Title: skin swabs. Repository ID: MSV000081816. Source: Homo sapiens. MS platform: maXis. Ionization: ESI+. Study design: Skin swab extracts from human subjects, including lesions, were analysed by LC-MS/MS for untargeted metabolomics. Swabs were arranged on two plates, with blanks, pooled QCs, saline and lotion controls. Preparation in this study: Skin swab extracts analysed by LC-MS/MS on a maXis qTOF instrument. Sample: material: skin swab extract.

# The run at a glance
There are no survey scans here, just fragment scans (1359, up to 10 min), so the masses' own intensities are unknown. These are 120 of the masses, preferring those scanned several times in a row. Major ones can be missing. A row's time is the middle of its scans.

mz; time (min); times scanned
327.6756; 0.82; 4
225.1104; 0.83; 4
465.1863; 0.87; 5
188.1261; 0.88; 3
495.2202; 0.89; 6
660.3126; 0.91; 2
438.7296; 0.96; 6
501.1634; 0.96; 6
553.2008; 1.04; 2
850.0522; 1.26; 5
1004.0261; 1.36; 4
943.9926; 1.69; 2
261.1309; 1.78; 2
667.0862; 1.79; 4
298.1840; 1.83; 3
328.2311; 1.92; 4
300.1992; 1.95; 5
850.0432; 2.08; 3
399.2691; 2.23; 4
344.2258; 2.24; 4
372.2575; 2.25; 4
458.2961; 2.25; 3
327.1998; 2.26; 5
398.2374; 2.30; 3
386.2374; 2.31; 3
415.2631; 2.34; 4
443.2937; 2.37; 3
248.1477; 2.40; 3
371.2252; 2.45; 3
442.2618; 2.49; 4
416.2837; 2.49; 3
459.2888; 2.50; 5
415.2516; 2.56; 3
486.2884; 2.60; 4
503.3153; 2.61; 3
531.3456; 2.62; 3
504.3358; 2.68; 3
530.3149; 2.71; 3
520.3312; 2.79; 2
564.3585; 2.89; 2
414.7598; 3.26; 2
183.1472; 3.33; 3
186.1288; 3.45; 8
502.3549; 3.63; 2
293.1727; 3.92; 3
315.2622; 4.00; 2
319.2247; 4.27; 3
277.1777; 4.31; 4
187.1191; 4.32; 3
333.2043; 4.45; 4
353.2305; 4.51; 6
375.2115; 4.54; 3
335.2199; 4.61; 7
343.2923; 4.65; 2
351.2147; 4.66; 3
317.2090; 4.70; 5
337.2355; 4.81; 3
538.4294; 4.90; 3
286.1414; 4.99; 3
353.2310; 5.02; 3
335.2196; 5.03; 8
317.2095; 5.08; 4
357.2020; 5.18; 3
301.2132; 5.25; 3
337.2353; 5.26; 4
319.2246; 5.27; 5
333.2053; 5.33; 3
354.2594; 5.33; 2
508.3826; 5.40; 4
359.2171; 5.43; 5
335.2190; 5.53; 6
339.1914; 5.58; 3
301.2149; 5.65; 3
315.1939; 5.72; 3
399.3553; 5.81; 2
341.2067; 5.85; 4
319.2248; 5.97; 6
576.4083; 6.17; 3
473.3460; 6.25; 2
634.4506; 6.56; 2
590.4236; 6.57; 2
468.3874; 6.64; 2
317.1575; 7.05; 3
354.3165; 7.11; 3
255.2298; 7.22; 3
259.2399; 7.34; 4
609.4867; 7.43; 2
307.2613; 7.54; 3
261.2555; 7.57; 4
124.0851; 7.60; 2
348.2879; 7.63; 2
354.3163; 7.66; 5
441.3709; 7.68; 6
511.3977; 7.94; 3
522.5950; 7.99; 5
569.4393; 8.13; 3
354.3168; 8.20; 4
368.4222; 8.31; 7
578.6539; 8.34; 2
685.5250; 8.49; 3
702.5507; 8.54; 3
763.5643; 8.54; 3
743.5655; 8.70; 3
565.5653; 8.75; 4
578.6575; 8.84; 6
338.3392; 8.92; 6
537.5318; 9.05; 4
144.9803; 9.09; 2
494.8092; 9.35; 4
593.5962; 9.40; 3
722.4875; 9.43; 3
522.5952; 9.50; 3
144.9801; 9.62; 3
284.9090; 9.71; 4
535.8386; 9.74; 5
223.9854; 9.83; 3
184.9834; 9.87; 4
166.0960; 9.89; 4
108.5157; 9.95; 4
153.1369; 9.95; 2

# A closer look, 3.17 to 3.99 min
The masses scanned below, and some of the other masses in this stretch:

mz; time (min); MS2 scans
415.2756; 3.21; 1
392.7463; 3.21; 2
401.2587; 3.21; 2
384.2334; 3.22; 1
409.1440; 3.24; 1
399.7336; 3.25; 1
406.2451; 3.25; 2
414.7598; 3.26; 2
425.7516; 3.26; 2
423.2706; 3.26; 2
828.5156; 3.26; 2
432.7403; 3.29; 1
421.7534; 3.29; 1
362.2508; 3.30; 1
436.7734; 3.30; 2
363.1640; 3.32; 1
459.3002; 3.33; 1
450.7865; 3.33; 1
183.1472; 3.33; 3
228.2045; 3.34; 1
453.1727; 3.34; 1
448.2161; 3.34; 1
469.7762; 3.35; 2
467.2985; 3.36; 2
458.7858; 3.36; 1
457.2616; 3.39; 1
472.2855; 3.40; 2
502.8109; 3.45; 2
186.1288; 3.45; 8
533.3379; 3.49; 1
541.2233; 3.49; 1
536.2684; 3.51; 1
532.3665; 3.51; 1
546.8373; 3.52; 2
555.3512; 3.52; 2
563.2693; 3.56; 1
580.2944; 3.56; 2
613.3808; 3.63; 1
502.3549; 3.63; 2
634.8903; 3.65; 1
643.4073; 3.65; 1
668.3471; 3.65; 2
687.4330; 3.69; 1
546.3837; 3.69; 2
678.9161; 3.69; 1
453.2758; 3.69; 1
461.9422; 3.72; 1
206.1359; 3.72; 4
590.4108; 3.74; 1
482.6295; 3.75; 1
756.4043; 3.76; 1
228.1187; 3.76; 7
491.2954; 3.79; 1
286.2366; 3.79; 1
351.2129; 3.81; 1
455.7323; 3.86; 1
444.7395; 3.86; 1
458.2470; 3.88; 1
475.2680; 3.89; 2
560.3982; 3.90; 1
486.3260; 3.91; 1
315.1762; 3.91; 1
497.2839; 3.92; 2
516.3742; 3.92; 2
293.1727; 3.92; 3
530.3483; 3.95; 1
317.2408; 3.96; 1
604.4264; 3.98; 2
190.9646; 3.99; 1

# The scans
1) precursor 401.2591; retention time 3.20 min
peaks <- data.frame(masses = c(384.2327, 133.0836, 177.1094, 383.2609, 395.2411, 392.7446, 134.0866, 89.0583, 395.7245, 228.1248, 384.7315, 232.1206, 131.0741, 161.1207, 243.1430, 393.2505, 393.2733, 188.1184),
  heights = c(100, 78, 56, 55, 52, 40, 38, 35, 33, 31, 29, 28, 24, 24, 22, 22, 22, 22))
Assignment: Precursor loses NH3 to 384.2327. By mass alone: 89.0583 C4H9O2+. Commonly read as 89.0583 (polyethylene glycol unit), though other structures fit.

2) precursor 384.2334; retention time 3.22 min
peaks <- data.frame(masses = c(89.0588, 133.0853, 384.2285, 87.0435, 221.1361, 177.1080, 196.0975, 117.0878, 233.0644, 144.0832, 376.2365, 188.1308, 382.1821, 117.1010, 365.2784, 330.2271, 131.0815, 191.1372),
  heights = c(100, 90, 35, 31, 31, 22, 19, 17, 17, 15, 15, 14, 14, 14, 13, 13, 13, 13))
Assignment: Tentative composition C18H35NNaO6+. This ion alone may not settle the call. Confidence 0.57.
Fragment ions:
  87.0435: C4H7O2+
  89.0588: C4H9O2+
  133.0853: C6H13O3+
  196.0975: C10H14NO3+
  221.1361: C10H21O5+ (loss of C8H14NNaO)

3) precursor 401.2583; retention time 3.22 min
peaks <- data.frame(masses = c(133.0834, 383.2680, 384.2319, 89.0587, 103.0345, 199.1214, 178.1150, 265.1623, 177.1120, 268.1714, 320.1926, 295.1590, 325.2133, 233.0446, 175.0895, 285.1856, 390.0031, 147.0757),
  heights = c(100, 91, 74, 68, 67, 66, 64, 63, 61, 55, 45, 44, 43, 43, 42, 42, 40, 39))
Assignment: Precursor loses NH3 to 384.2319. By mass alone: 89.0587 C4H9O2+. Commonly read as 89.0587 (polyethylene glycol unit), though other structures fit.

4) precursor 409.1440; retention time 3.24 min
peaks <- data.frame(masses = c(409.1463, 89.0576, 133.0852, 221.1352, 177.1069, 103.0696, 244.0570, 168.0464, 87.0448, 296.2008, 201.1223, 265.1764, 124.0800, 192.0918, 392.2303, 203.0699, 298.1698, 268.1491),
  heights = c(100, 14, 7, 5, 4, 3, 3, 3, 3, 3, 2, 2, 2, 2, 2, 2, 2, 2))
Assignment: Tentative composition C18H26NaO9+. This ion alone may not settle the call.

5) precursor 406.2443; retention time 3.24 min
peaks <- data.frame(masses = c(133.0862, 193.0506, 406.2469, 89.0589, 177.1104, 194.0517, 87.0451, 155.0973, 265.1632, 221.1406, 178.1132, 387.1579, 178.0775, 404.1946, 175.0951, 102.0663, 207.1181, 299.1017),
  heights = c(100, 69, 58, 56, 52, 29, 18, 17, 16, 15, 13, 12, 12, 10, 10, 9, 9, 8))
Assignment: By mass alone: 89.0589 C4H9O2+, 87.0451 C4H7O2+. Commonly read as 89.0589 (polyethylene glycol unit), though other structures fit.

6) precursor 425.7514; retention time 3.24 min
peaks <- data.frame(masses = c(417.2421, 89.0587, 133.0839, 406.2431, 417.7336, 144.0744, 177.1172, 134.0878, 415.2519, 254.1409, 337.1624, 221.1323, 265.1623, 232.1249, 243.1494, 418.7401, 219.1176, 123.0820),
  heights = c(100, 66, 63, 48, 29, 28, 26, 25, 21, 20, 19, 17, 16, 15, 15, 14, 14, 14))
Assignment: By mass alone: 123.0820 C8H11O+, 89.0587 C4H9O2+. Commonly read as 89.0587 (polyethylene glycol unit), though other structures fit.

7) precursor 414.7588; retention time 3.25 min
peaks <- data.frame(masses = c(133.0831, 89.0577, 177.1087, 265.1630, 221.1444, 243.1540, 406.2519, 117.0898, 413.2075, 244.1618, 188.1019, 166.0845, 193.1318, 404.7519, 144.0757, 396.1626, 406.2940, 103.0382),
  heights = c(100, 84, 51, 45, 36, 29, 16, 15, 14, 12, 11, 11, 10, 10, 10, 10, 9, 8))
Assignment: By mass alone: 103.0382 C4H7O3+, 89.0577 C4H9O2+. Commonly read as 89.0577 (polyethylene glycol unit), though other structures fit.

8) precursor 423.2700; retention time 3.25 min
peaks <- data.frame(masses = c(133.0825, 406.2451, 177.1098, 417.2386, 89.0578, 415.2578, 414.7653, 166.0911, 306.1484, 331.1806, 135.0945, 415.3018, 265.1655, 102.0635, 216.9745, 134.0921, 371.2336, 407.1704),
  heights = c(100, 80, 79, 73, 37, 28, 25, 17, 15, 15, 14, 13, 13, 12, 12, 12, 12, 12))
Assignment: Precursor loses NH3 to 406.2451. By mass alone: 89.0578 C4H9O2+. Commonly read as 89.0578 (polyethylene glycol unit), though other structures fit.

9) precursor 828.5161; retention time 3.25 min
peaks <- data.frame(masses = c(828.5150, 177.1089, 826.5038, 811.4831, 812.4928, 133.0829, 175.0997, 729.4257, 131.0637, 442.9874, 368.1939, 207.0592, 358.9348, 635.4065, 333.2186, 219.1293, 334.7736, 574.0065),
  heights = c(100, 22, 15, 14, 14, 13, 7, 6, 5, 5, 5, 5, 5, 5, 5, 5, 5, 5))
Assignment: Tentative composition C36H78NO19+. A better scan would help confirm this.

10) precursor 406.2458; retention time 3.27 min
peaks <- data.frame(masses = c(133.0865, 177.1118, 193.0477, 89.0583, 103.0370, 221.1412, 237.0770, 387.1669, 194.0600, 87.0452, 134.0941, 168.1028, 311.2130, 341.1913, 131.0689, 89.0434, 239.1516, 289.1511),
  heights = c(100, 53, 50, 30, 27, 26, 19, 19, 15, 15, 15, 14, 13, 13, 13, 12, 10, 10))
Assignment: By mass alone: 103.0370 C4H7O3+, 89.0583 C4H9O2+, 87.0452 C4H7O2+. Commonly read as 89.0583 (polyethylene glycol unit), though other structures fit.

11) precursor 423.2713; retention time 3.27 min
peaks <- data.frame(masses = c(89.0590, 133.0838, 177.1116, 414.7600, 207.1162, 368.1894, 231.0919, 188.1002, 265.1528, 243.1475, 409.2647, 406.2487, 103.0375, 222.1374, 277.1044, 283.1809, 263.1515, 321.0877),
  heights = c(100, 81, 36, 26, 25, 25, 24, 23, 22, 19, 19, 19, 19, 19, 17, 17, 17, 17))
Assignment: By mass alone: 103.0375 C4H7O3+, 89.0590 C4H9O2+. Commonly read as 89.0590 (polyethylene glycol unit), though other structures fit.

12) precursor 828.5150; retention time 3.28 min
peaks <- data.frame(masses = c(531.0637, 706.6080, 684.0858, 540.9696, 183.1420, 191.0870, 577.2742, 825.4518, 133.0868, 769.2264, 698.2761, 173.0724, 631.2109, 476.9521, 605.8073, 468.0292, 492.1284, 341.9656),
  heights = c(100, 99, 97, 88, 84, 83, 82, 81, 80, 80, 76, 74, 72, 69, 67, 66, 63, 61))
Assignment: Tentative composition C36H78NO19+. A better scan would help confirm this. Some main peaks are unassigned, so the spectrum may be mixed.

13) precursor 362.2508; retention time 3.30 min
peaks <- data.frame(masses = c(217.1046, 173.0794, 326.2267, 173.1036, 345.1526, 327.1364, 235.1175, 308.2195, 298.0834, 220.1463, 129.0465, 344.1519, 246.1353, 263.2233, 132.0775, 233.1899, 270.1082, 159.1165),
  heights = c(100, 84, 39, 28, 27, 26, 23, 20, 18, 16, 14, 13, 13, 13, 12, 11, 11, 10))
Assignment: Ion C18H36NO6+, likely [M+H]+ of C18H35NO6; structure open. A better scan would help confirm this. Confidence 0.88.
Fragment ions:
  159.1165: C12H15+
  173.0794: C8H13O4+ (loss of C10H23NO2)
  217.1046: C10H17O5+ (loss of C8H19NO)
  233.1899: C16H25O+
  235.1175: C10H19O6+ (loss of C8H17N)
  246.1353: C11H20NO5+ (loss of C7H16O)
  263.2233: C14H31O4+ (loss of C4H5NO2)
  308.2195: C18H30NO3+ (loss of 3 H2O)
Candidates for C18H35NO6 [M+H]+, with the chance of each:
  O=C(O)CNC(=O)CCCCCCCC(O)C(O)CCCCCCO (in silico), p=0.15
  not listed, p=0.85

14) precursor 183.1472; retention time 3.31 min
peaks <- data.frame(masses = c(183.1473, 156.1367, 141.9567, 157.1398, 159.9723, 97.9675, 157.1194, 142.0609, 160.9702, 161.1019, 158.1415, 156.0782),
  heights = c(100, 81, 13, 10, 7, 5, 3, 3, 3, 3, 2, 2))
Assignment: Ion C10H19N2O+, likely [M+H]+ of C10H18N2O; structure open. A better scan would help confirm this. Confidence 0.88.
Fragment ions:
  156.1367: C9H18NO+ (loss of HCN)
  183.1473: C10H19N2O+ (precursor)

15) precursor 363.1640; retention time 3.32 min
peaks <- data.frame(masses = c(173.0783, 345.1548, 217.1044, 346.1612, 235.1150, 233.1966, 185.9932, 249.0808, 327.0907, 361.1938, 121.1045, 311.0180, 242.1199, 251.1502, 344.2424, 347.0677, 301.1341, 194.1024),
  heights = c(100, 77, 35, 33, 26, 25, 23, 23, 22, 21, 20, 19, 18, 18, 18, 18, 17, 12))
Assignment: Precursor loses H2O to 345.1548, C6H10O4 to 217.1044.

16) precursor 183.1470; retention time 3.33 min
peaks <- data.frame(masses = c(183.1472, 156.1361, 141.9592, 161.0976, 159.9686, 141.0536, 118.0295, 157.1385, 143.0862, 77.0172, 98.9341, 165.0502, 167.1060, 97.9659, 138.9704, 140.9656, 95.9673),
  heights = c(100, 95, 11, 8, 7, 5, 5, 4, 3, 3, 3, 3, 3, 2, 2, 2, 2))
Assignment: Tentative composition C10H19N2O+. A better scan would help confirm this. Some main peaks are unassigned, so the spectrum may be mixed.

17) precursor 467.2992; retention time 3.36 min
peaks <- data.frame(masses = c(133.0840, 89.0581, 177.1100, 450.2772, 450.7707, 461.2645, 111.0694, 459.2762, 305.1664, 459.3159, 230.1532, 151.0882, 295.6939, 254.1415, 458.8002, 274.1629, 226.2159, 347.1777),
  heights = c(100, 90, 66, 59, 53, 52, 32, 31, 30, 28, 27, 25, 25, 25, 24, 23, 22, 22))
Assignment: By mass alone: 89.0581 C4H9O2+. Commonly read as 89.0581 (polyethylene glycol unit), though other structures fit.

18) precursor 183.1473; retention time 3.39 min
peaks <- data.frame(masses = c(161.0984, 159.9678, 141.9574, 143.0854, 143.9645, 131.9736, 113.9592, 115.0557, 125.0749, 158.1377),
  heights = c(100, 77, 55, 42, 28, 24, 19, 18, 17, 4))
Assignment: Tentative composition C10H19N2O+. A better scan would help confirm this. Some main peaks are unassigned, so the spectrum may be mixed.

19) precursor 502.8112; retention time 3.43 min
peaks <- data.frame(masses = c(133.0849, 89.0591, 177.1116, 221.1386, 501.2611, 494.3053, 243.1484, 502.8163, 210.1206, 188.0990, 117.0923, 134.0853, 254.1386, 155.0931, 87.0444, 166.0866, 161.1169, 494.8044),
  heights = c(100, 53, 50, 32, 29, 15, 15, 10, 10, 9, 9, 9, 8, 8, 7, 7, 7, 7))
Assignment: By mass alone: 89.0591 C4H9O2+, 87.0444 C4H7O2+. Commonly read as 89.0591 (polyethylene glycol unit), though other structures fit.

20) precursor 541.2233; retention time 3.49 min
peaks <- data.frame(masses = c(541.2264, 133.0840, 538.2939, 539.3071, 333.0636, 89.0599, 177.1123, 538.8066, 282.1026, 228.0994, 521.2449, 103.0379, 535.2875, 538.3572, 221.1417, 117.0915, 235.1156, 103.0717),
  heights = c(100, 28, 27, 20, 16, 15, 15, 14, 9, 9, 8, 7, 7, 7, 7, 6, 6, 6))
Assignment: Ion formula C24H38NaO12+; adduct and structure open. This ion alone may not settle the call.

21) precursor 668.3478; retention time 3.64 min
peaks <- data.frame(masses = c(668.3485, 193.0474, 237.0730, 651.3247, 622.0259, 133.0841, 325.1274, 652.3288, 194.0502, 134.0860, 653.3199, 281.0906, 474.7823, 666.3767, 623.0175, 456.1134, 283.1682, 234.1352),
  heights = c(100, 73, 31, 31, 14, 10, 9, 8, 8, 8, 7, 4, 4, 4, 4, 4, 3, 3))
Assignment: Ion C30H54NO15+, likely [M+NH4]+ of C30H50O15; structure open. A better scan would help confirm this. Confidence 0.75.
Fragment ions:
  133.0841: C6H13O3+
  193.0474: C10H9O4+
  234.1352: C10H20NO5+
  237.0730: C12H13O5+
  283.1682: C19H23O2+
  325.1274: C16H21O7+
  651.3247: C30H51O15+ (loss of NH3)
  668.3485: C30H54NO15+ (precursor)

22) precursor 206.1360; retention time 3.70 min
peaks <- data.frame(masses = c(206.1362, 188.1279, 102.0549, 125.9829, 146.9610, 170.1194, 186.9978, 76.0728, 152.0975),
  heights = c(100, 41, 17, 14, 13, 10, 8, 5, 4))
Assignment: Likely Dexpanthenol, CC(C)(CO)C(O)C(=O)NCCCO (C9H19NO4, [M+H]+). A better scan would help confirm this. Confidence 0.80.
Fragment ions:
  102.0549: C4H8NO2+ (piece *C(=O)NCCCO)
  188.1279: C9H18NO3+ (loss of H2O)
  206.1362: C9H20NO4+ (precursor)
Candidates for C9H19NO4 [M+H]+, with the chance of each:
  Dexpanthenol, CC(C)(CO)C(O)C(=O)NCCCO, p=0.80
  not listed, p=0.20

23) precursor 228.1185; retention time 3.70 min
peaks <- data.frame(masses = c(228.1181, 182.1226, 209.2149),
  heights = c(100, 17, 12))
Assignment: Ion formula C9H19NNaO4+; adduct and structure open. This ion alone may not settle the call.

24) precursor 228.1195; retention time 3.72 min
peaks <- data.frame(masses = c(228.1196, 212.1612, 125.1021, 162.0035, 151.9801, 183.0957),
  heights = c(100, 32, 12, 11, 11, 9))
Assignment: Ion formula C9H19NNaO4+; adduct and structure open. This ion alone may not settle the call.

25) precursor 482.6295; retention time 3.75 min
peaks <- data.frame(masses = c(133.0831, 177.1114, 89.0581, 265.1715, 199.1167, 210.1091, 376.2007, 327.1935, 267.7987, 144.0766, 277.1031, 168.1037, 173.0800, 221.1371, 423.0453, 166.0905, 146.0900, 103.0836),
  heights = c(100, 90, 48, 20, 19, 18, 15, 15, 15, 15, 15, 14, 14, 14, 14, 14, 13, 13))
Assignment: By mass alone: 89.0581 C4H9O2+. Commonly read as 89.0581 (polyethylene glycol unit), though other structures fit.

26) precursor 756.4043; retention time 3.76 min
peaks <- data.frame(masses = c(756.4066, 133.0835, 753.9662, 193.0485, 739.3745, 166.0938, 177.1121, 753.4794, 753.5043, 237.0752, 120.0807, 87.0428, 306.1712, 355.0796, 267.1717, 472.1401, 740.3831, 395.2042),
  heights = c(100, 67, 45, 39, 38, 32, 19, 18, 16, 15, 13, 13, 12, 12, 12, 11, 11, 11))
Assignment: Tentative composition C34H62NO17+. A better scan would help confirm this.

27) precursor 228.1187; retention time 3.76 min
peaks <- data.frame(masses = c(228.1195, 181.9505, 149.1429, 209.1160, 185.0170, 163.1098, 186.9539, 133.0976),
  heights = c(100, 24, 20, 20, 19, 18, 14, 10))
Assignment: Tentative composition C9H19NNaO4+. This ion alone may not settle the call.

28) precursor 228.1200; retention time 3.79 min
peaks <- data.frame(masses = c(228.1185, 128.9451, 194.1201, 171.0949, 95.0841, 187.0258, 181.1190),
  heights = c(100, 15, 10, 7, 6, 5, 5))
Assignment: Ion formula C9H19NNaO4+; adduct and structure open. This ion alone may not settle the call.

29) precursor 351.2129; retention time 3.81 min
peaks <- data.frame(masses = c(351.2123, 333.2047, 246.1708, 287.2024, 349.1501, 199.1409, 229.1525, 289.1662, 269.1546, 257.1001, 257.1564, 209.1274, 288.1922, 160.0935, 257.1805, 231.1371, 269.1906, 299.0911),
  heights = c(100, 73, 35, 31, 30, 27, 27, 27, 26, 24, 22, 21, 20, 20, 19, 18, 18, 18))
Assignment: Ion formula C20H31O5+; adduct and structure open. A better scan would help confirm this. Some main peaks are unassigned, so the spectrum may be mixed.

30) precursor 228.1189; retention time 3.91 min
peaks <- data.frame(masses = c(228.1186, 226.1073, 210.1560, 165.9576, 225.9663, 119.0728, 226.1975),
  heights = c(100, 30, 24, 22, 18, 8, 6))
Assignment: Tentative composition C9H19NNaO4+. This ion alone may not settle the call.

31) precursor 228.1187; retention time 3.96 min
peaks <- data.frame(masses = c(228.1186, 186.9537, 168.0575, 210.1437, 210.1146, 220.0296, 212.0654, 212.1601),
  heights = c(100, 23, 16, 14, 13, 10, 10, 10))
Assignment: Ion formula C9H19NNaO4+; adduct and structure open. This ion alone may not settle the call.

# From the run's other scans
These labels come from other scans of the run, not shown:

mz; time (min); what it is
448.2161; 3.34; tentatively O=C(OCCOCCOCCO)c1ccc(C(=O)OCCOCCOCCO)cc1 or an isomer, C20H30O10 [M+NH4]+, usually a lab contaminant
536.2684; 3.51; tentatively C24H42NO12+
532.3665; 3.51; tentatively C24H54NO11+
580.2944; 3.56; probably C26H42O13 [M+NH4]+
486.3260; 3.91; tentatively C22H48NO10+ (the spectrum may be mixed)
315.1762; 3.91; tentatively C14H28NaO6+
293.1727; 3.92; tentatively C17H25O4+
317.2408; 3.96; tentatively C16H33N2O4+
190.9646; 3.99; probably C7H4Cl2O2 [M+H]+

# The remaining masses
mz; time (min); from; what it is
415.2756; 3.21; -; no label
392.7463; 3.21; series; probably an ethoxylated polymer, one of a series with steps of C2H4O
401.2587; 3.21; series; probably an ethoxylated polymer, one of a series with steps of C2H4O
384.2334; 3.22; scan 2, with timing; probably [M+Na]+ of the molecule that gives 362.2508 (C18H35NO6)
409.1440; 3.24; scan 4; tentatively C18H26NaO9+
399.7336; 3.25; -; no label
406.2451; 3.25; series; probably an ethoxylated polymer, one of a series with steps of C2H4O
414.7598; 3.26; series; probably an ethoxylated polymer, one of a series with steps of C2H4O
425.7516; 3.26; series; probably an ethoxylated polymer, one of a series with steps of C2H4O
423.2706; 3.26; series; probably an ethoxylated polymer, one of a series with steps of C2H4O
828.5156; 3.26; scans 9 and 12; tentatively C36H78NO19+
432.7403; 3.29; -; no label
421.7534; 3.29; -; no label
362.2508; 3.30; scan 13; probably C18H35NO6 [M+H]+
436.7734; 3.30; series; probably an ethoxylated polymer, one of a series with steps of C2H4O
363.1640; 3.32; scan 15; no label
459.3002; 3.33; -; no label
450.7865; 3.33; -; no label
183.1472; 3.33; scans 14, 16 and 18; probably C10H18N2O [M+H]+
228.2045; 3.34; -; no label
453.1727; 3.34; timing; probably [M+Na]+ of the molecule that gives 448.2161 (tentatively O=C(OCCOCCOCCO)c1ccc(C(=O)OCCOCCOCCO)cc1 or an isomer), usually a lab contaminant
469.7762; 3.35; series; probably an ethoxylated polymer, one of a series with steps of C2H4O
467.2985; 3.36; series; probably an ethoxylated polymer, one of a series with steps of C2H4O
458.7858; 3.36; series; probably an ethoxylated polymer, one of a series with steps of C2H4O
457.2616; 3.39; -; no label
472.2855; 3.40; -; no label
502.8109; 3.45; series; probably an ethoxylated polymer, one of a series with steps of C2H4O
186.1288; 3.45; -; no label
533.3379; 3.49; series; probably an ethoxylated polymer, one of a series with steps of C2H4O
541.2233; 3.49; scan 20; probably C24H38NaO12+
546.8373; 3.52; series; probably an ethoxylated polymer, one of a series with steps of C2H4O
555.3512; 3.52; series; probably an ethoxylated polymer, one of a series with steps of C2H4O
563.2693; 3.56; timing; probably [M+H]+ of the molecule that gives 580.2944 (C26H42O13)
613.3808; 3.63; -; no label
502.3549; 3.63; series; probably an ethoxylated polymer, one of a series with steps of C2H4O
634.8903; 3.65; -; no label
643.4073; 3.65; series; probably an ethoxylated polymer, one of a series with steps of C2H4O
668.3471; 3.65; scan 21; probably C30H50O15 [M+NH4]+
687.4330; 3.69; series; probably an ethoxylated polymer, one of a series with steps of C2H4O
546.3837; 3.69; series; probably an ethoxylated polymer, one of a series with steps of C2H4O
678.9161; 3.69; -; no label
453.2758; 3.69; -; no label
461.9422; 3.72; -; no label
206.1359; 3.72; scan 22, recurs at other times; likely Dexpanthenol, C9H19NO4 [M+H]+ (perhaps background, or a peak's tail)
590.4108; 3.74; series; probably an ethoxylated polymer, one of a series with steps of C2H4O
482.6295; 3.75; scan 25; no label
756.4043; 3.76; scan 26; tentatively C34H62NO17+
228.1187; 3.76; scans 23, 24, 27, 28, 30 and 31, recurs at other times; probably C9H19NNaO4+ (perhaps background, or a peak's tail)
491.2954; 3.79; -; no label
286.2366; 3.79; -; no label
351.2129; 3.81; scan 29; probably C20H31O5+ (the spectrum may be mixed)
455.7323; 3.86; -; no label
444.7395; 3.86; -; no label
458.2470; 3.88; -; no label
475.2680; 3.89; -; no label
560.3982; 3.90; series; probably an ethoxylated polymer, one of a series with steps of C2H4O
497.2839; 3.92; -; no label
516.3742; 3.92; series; probably an ethoxylated polymer, one of a series with steps of C2H4O
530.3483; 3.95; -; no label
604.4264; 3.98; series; probably an ethoxylated polymer, one of a series with steps of C2H4O

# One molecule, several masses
- At 3.30 min, 2 masses probably come from one molecule, C18H35NO6: 362.2508 [M+H]+ and 384.2334 [M+Na]+.
- At 3.34 min, 2 masses probably come from one molecule, tentatively O=C(OCCOCCOCCO)c1ccc(C(=O)OCCOCCOCCO)cc1 or an isomer (C20H30O10), usually a lab contaminant: 448.2161 [M+NH4]+ and 453.1727 [M+Na]+.
- At 3.56 min, 2 masses probably come from one molecule, C26H42O13: 580.2944 [M+NH4]+ and 563.2693 [M+H]+.